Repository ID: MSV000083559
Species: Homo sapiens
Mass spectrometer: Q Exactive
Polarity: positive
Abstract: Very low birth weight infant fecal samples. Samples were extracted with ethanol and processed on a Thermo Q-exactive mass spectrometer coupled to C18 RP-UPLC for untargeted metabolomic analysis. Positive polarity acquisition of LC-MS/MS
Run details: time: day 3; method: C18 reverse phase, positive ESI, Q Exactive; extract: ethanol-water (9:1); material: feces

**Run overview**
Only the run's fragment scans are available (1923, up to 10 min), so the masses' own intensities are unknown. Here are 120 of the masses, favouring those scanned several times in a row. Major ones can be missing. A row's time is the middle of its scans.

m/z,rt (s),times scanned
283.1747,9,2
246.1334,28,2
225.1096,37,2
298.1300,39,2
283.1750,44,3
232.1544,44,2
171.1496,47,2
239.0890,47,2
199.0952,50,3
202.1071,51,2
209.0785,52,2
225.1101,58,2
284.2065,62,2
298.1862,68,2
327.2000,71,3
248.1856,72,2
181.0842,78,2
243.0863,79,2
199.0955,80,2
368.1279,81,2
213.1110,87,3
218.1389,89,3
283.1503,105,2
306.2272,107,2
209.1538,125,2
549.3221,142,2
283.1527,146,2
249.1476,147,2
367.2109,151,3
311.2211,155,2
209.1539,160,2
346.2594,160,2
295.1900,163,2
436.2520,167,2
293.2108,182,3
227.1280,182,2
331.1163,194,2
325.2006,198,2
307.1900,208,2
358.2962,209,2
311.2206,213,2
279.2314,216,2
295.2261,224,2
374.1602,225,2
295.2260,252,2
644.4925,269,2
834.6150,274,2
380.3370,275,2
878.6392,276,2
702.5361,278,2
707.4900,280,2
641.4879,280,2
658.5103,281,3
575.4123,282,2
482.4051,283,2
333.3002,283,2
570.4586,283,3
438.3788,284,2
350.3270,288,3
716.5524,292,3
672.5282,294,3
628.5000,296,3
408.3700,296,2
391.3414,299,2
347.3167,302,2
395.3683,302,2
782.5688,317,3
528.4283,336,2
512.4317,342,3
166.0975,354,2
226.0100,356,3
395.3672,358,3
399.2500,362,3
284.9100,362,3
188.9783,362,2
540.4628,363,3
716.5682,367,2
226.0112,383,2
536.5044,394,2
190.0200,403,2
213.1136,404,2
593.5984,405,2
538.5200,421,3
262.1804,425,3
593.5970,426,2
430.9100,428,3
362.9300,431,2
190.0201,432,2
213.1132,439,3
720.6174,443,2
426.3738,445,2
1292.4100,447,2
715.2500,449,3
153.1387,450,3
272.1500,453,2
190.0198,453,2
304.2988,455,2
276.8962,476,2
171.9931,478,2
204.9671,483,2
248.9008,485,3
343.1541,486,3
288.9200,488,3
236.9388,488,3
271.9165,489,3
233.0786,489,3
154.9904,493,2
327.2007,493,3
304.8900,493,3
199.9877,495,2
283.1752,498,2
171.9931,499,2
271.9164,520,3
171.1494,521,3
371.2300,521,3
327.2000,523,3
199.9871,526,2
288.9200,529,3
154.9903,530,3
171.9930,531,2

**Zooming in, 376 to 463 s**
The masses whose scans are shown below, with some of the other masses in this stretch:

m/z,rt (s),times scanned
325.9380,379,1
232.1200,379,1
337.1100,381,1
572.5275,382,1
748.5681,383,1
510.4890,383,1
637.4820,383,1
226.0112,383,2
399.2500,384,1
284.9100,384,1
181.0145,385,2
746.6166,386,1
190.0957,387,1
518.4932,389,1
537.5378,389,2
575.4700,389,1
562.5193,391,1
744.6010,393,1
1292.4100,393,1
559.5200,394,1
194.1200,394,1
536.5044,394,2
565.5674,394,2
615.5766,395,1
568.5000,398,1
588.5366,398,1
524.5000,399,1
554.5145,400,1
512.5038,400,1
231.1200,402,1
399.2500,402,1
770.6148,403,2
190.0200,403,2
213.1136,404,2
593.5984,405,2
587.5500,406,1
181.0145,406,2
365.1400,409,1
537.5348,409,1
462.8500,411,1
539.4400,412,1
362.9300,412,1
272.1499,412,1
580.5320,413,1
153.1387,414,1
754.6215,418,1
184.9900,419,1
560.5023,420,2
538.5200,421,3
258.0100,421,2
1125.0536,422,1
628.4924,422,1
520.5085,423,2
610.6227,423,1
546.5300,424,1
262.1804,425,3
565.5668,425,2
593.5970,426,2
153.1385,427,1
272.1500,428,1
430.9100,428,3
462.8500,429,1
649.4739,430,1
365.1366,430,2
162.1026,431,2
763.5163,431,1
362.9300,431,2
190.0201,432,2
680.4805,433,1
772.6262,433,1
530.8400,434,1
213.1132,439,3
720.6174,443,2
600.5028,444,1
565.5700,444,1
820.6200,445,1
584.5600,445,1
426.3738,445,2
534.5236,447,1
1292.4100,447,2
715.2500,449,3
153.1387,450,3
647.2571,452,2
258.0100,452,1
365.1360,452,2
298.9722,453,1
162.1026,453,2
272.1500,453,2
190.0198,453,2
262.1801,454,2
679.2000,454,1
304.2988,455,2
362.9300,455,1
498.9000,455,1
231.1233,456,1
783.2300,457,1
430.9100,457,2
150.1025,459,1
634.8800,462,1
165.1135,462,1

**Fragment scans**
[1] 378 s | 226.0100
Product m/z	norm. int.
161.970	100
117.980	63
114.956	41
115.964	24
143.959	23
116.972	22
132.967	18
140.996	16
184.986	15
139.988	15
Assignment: Reads as inorganic or metal-containing ion.

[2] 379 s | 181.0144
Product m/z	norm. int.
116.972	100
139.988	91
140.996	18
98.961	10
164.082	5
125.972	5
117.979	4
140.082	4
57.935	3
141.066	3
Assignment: Reads as inorganic or metal-containing ion.

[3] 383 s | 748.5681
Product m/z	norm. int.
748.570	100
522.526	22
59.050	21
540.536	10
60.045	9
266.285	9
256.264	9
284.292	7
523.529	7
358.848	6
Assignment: Tentatively the lipid HexCer 36:2;O2 (C42H79NO8, [M+Na]+).
Assigned peaks: 748.570: precursor; 540.536: C34H70NO3+; 522.526: C34H68NO2+; 266.285: C18H36N+; 256.264: C16H34NO+; 60.045: C2H6NO+; 59.050: C3H7O+

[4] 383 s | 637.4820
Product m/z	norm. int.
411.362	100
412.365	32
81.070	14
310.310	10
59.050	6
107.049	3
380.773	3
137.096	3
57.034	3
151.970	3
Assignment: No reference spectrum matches. No formula scored well. By mass alone: 81.070 C6H9+, 59.050 C3H7O+.

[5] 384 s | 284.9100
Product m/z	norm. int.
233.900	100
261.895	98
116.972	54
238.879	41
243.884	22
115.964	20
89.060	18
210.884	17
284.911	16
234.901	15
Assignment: Reads as inorganic or metal-containing ion.

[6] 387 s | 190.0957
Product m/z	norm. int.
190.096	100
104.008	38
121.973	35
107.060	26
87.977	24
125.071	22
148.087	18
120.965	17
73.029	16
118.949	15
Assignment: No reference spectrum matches. No formula scored well. By mass alone: 107.060 C6H7N2+.

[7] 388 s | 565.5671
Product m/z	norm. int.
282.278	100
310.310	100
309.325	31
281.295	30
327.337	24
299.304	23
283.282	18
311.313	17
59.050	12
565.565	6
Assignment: [M+H]+ of C36H72N2O2; probably N-[2-(hexadecanoylamino)ethyl]octadecanamide, CCCCCCCCCCCCCCCCCC(=O)NCCNC(=O)CCCCCCCCCCCCCCC or a near isomer. Class: Fatty Acyls.
Assigned peaks: 565.565: precursor; 327.337: C20H43N2O+; 310.310: C20H40NO+; 309.325: C20H41N2+; 299.304: C18H39N2O+; 282.278: C18H36NO+; 281.295: C18H37N2+; 59.050: C3H7O+

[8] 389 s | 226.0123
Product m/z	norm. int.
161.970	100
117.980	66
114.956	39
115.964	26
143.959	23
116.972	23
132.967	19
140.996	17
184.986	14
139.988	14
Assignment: Reads as inorganic or metal-containing ion.

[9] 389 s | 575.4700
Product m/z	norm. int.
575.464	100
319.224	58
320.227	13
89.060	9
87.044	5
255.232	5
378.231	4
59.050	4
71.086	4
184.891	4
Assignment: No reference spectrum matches. No formula scored well. By mass alone: 89.060 C4H9O2+, 87.044 C4H7O2+, 71.086 C5H11+, 59.050 C3H7O+.

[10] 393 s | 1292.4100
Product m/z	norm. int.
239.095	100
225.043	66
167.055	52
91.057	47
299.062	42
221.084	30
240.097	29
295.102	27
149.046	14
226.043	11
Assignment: Reads as siloxane background ion.

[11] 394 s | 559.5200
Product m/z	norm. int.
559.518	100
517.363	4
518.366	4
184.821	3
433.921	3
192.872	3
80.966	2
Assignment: Ion formula probably C36H67N2O2+. This scan alone may not settle the call.

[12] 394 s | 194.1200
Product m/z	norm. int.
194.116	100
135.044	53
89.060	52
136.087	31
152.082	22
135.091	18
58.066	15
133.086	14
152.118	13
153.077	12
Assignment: Ion C11H16NO2+, likely [M+H]+ of C11H15NO2; structure open.

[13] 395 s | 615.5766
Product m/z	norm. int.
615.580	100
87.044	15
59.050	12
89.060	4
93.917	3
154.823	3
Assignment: Reads as inorganic or metal-containing ion. This scan alone may not settle the call.

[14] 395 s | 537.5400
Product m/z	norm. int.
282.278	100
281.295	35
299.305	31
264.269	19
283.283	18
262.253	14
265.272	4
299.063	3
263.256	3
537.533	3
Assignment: [M+H]+ of C34H68N2O2; probably N-[2-(hexadecanoylamino)ethyl]hexadecanamide, CCCCCCCCCCCCCCCC(=O)NCCNC(=O)CCCCCCCCCCCCCCC or a near isomer. Class: Fatty Acyls.
Assigned peaks: 537.533: precursor; 299.305: C18H39N2O+; 282.278: C18H36NO+; 281.295: C18H37N2+; 264.269: C18H34N+; 262.253: C18H32N+

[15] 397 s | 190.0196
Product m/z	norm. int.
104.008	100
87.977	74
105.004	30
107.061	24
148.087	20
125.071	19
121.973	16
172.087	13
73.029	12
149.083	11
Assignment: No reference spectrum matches. No formula scored well.

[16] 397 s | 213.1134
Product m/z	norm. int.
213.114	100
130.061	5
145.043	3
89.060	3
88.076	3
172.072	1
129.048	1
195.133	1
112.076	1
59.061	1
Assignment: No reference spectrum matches. No formula scored well. By mass alone: 89.060 C4H9O2+, 88.076 C4H10NO+, 59.061 C2H7N2+. Commonly read as 89.060 (polyethylene glycol unit), though other structures fit.

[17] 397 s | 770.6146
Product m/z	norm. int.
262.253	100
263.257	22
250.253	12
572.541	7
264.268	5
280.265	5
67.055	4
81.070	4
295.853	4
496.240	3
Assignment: Ion C44H84NO9+, likely [M+H]+ of C44H83NO9; structure open. Class: Sphingolipids.
Assigned peaks: 572.541: C38H70NO2+ (loss of C6H14O7); 280.265: C18H34NO+; 264.268: C18H34N+; 262.253: C18H32N+; 250.253: C17H32N+; 81.070: C6H9+; 67.055: C5H7+

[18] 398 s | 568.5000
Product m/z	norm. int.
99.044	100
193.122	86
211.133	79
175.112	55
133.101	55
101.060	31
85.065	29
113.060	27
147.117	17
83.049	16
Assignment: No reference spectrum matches. No formula scored well. By mass alone: 147.117 C11H15+, 133.101 C10H13+.

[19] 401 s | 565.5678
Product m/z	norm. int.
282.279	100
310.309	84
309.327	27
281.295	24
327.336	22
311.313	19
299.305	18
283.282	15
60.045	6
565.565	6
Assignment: [M+H]+ of C36H72N2O2; probably N-[2-(hexadecanoylamino)ethyl]octadecanamide, CCCCCCCCCCCCCCCCCC(=O)NCCNC(=O)CCCCCCCCCCCCCCC or a near isomer. Class: Fatty Acyls.
Assigned peaks: 565.565: precursor; 327.336: C20H43N2O+; 310.309: C20H40NO+; 309.327: C20H41N2+; 299.305: C18H39N2O+; 282.279: C18H36NO+; 281.295: C18H37N2+; 60.045: C2H6NO+

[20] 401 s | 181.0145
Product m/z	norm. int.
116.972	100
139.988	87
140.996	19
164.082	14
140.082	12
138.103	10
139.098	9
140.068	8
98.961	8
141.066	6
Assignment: Likely nickel adduct ion: NiC6H9N3+.

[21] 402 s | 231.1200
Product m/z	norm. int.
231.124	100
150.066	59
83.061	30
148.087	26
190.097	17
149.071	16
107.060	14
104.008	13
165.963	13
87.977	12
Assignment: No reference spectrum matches. No formula scored well. By mass alone: 107.060 C6H7N2+, 83.061 C4H7N2+.

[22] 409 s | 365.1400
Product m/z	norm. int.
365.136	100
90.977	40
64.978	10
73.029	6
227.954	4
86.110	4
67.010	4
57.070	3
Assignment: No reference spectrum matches. No formula scored well. By mass alone: 73.029 C3H5O2+, 57.070 C4H9+.

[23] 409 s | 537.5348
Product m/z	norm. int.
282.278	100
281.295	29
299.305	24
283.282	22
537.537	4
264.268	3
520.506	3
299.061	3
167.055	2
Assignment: Tentatively N-[2-(hexadecanoylamino)ethyl]hexadecanamide, CCCCCCCCCCCCCCCC(=O)NCCNC(=O)CCCCCCCCCCCCCCC or a related isomer (C34H68N2O2, [M+H]+). Class: Fatty Acyls.
Assigned peaks: 537.537: precursor; 299.305: C18H39N2O+; 282.278: C18H36NO+; 281.295: C18H37N2+

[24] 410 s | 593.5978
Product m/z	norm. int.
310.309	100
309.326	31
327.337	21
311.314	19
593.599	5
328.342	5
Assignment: [M+H]+ of C38H76N2O2; probably CCCCCCCCCCCCCCCCCC(=O)NCCNC(=O)CCCCCCCCCCCCCCCCC or a near isomer. Class: Fatty Acyls.
Assigned peaks: 593.599: precursor; 327.337: C20H43N2O+; 310.309: C20H40NO+; 309.326: C20H41N2+

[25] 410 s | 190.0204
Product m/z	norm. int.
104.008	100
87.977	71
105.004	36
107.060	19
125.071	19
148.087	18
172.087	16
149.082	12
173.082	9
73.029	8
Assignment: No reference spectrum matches. No formula scored well.

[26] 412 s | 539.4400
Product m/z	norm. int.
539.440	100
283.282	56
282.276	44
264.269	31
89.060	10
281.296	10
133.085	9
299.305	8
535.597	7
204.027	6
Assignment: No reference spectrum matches. No formula scored well. By mass alone: 89.060 C4H9O2+. Commonly read as 89.060 (polyethylene glycol unit), though other structures fit.

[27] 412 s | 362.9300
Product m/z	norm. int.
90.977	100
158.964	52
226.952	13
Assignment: Reads as salt cluster ion.

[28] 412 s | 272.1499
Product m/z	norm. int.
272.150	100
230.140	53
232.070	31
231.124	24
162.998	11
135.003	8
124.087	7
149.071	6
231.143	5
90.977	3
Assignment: Ion formula probably C14H18N5O+. This ion alone may not settle the call.
Assigned peaks: 272.150: precursor; 231.124: C12H15N4O+ (loss of C2H3N); 230.140: C12H16N5+ (loss of C2H2O); 149.071: C8H9N2O+ (loss of C6H9N3); 124.087: C6H10N3+ (loss of C8H8N2O)

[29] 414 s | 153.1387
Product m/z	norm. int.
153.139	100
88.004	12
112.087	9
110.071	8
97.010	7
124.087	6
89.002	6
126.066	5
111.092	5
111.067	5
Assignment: Ion formula probably C9H17N2+. This scan alone may not settle the call.

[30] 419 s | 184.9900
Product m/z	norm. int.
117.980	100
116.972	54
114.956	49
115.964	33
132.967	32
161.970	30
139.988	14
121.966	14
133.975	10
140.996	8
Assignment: Reads as inorganic or metal-containing ion.

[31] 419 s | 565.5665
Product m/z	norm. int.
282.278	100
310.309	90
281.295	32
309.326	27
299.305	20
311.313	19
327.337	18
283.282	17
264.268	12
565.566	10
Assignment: [M+H]+ of C36H72N2O2; probably N-[2-(hexadecanoylamino)ethyl]octadecanamide, CCCCCCCCCCCCCCCCCC(=O)NCCNC(=O)CCCCCCCCCCCCCCC or a near isomer. Class: Fatty Acyls.
Assigned peaks: 565.566: precursor; 327.337: C20H43N2O+; 310.309: C20H40NO+; 309.326: C20H41N2+; 299.305: C18H39N2O+; 282.278: C18H36NO+; 281.295: C18H37N2+; 264.268: C18H34N+

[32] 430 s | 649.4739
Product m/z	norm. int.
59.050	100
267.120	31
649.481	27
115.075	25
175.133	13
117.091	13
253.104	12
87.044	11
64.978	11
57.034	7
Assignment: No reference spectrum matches. No formula scored well. By mass alone: 87.044 C4H7O2+, 59.050 C3H7O+, 57.034 C3H5O+.

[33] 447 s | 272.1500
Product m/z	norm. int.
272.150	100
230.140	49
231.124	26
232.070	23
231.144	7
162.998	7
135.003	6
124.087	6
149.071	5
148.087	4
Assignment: Ion formula probably C14H18N5O+. This ion alone may not settle the call.
Assigned peaks: 272.150: precursor; 231.124: C12H15N4O+ (loss of C2H3N); 230.140: C12H16N5+ (loss of C2H2O); 149.071: C8H9N2O+ (loss of C6H9N3); 148.087: C8H10N3+ (loss of C6H8N2O); 124.087: C6H10N3+ (loss of C8H8N2O)

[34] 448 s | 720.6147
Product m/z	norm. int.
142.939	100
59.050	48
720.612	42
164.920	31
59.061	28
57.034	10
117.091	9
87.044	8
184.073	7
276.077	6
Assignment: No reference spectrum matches. No formula scored well. By mass alone: 87.044 C4H7O2+, 59.061 C2H7N2+, 59.050 C3H7O+, 57.034 C3H5O+.

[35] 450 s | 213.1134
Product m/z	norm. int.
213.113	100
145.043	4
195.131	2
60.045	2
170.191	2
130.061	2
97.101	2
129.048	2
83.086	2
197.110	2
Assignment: Ion formula probably C12H13N4+. This ion alone may not settle the call.

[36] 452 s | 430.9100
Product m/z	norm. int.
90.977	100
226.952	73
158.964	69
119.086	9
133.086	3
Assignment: Reads as salt cluster ion.

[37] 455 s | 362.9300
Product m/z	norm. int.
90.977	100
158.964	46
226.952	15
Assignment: Reads as salt cluster ion.

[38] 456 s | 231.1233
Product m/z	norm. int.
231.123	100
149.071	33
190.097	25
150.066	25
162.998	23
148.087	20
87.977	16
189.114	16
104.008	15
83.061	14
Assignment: Ion formula probably C12H15N4O+.
Assigned peaks: 231.123: precursor; 190.097: C10H12N3O+ (loss of C2H3N); 189.114: C10H13N4+ (loss of C2H2O); 150.066: C7H8N3O+ (loss of C5H7N); 149.071: C8H9N2O+ (loss of C4H6N2); 148.087: C8H10N3+ (loss of C4H5NO); 83.061: C4H7N2+ (loss of C8H8N2O)

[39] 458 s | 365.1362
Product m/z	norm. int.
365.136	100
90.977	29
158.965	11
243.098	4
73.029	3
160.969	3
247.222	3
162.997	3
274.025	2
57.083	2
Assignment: Ion formula probably C20H22NaO5+. This ion alone may not settle the call.

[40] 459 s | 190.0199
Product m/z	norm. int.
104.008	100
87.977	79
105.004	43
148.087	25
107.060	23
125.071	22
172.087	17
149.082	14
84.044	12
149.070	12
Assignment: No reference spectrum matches. No formula scored well.

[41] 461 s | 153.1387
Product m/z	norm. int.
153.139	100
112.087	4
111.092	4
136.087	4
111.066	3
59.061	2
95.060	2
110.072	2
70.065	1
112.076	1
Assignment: Ion formula C9H17N2+; adduct and structure open.

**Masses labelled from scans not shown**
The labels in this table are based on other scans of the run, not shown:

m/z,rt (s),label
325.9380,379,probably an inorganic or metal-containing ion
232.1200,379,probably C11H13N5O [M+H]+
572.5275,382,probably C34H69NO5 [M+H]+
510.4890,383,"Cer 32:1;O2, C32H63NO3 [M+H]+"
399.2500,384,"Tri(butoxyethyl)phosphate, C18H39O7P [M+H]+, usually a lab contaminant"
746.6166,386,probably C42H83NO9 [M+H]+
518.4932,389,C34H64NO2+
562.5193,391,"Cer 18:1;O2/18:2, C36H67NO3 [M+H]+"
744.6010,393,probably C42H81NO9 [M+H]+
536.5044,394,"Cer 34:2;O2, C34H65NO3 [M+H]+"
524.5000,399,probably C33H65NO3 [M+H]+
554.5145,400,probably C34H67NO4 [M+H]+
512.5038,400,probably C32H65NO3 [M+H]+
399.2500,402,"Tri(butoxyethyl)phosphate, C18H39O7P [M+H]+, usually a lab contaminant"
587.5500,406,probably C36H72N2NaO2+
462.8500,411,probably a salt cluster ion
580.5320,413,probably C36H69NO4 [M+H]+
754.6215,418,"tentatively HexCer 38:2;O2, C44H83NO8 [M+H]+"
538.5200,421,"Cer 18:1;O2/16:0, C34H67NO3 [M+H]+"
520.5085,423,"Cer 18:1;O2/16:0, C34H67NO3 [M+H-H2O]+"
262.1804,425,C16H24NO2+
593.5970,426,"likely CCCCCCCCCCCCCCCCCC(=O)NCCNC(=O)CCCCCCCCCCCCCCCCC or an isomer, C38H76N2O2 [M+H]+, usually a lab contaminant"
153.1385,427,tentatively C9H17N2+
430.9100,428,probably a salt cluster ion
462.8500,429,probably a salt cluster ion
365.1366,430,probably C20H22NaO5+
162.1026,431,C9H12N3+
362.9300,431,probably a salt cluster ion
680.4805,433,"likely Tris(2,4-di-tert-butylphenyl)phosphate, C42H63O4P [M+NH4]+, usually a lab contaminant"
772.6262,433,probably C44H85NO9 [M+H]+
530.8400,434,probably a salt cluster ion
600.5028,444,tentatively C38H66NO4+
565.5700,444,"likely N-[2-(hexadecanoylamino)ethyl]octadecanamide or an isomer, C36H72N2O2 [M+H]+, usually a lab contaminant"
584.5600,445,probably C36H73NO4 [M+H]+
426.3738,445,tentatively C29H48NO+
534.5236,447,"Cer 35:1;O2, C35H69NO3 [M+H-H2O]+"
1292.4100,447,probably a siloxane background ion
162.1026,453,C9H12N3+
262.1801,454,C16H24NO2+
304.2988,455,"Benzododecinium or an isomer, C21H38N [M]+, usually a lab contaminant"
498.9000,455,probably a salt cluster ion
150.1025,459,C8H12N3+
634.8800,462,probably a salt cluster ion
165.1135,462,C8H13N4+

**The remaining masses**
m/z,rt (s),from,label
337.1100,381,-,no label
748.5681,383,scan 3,"tentatively HexCer 36:2;O2, C42H79NO8 [M+Na]+"
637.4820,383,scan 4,no label
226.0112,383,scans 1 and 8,probably an inorganic or metal-containing ion
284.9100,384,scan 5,probably an inorganic or metal-containing ion
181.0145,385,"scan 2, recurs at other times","probably an inorganic or metal-containing ion (perhaps background, or a peak's tail)"
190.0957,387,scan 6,no label
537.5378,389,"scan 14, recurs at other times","likely N-[2-(hexadecanoylamino)ethyl]hexadecanamide or an isomer, C34H68N2O2 [M+H]+, usually a lab contaminant (perhaps background, or a peak's tail)"
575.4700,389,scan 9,no label
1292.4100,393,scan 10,probably a siloxane background ion
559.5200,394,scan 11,tentatively C36H67N2O2+
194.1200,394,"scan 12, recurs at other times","probably C11H15NO2 [M+H]+ (perhaps background, or a peak's tail)"
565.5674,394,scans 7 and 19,"likely N-[2-(hexadecanoylamino)ethyl]octadecanamide or an isomer, C36H72N2O2 [M+H]+, usually a lab contaminant"
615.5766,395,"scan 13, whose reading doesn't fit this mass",no label
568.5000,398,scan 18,no label
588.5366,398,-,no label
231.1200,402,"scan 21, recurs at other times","no label (perhaps background, or a peak's tail)"
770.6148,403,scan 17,probably C44H83NO9 [M+H]+
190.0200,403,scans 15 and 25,no label
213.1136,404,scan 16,no label
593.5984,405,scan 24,"likely CCCCCCCCCCCCCCCCCC(=O)NCCNC(=O)CCCCCCCCCCCCCCCCC or an isomer, C38H76N2O2 [M+H]+, usually a lab contaminant"
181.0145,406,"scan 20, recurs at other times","probably a nickel adduct ion (perhaps background, or a peak's tail)"
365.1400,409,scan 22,no label
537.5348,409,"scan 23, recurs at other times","tentatively N-[2-(hexadecanoylamino)ethyl]hexadecanamide or an isomer, C34H68N2O2 [M+H]+, usually a lab contaminant (perhaps background, or a peak's tail)"
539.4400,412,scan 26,no label
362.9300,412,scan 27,probably a salt cluster ion
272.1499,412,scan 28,tentatively C14H18N5O+
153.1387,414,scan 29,tentatively C9H17N2+
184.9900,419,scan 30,probably an inorganic or metal-containing ion
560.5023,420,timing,probably [M+Na]+ of the molecule that gives 538.5200 (Cer 18:1;O2/16:0)
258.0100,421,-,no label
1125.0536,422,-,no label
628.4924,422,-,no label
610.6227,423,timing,"probably [M+NH4]+ of the molecule that gives 593.5970 (C38H76N2O2), usually a lab contaminant"
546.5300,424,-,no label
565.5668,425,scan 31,"likely N-[2-(hexadecanoylamino)ethyl]octadecanamide or an isomer, C36H72N2O2 [M+H]+, usually a lab contaminant"
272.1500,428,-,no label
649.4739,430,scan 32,no label
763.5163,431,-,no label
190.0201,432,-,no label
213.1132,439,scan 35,tentatively C12H13N4+
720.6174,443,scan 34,no label
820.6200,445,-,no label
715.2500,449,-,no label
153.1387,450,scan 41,probably C9H17N2+
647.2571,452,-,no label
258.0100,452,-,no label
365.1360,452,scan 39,tentatively C20H22NaO5+
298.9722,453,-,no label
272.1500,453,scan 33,tentatively C14H18N5O+
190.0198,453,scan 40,no label
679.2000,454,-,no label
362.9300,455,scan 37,probably a salt cluster ion
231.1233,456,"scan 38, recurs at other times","tentatively C12H15N4O+ (perhaps background, or a peak's tail)"
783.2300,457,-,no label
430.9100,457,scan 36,probably a salt cluster ion

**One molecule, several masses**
- At 421 s, 2 masses probably come from one molecule, Cer 18:1;O2/16:0 (C34H67NO3): 538.5200 [M+H]+ and 560.5023 [M+Na]+.
- At 426 s, 2 masses probably come from one molecule, likely CCCCCCCCCCCCCCCCCC(=O)NCCNC(=O)CCCCCCCCCCCCCCCCC or an isomer (C38H76N2O2), usually a lab contaminant: 593.5970 [M+H]+ and 610.6227 [M+NH4]+.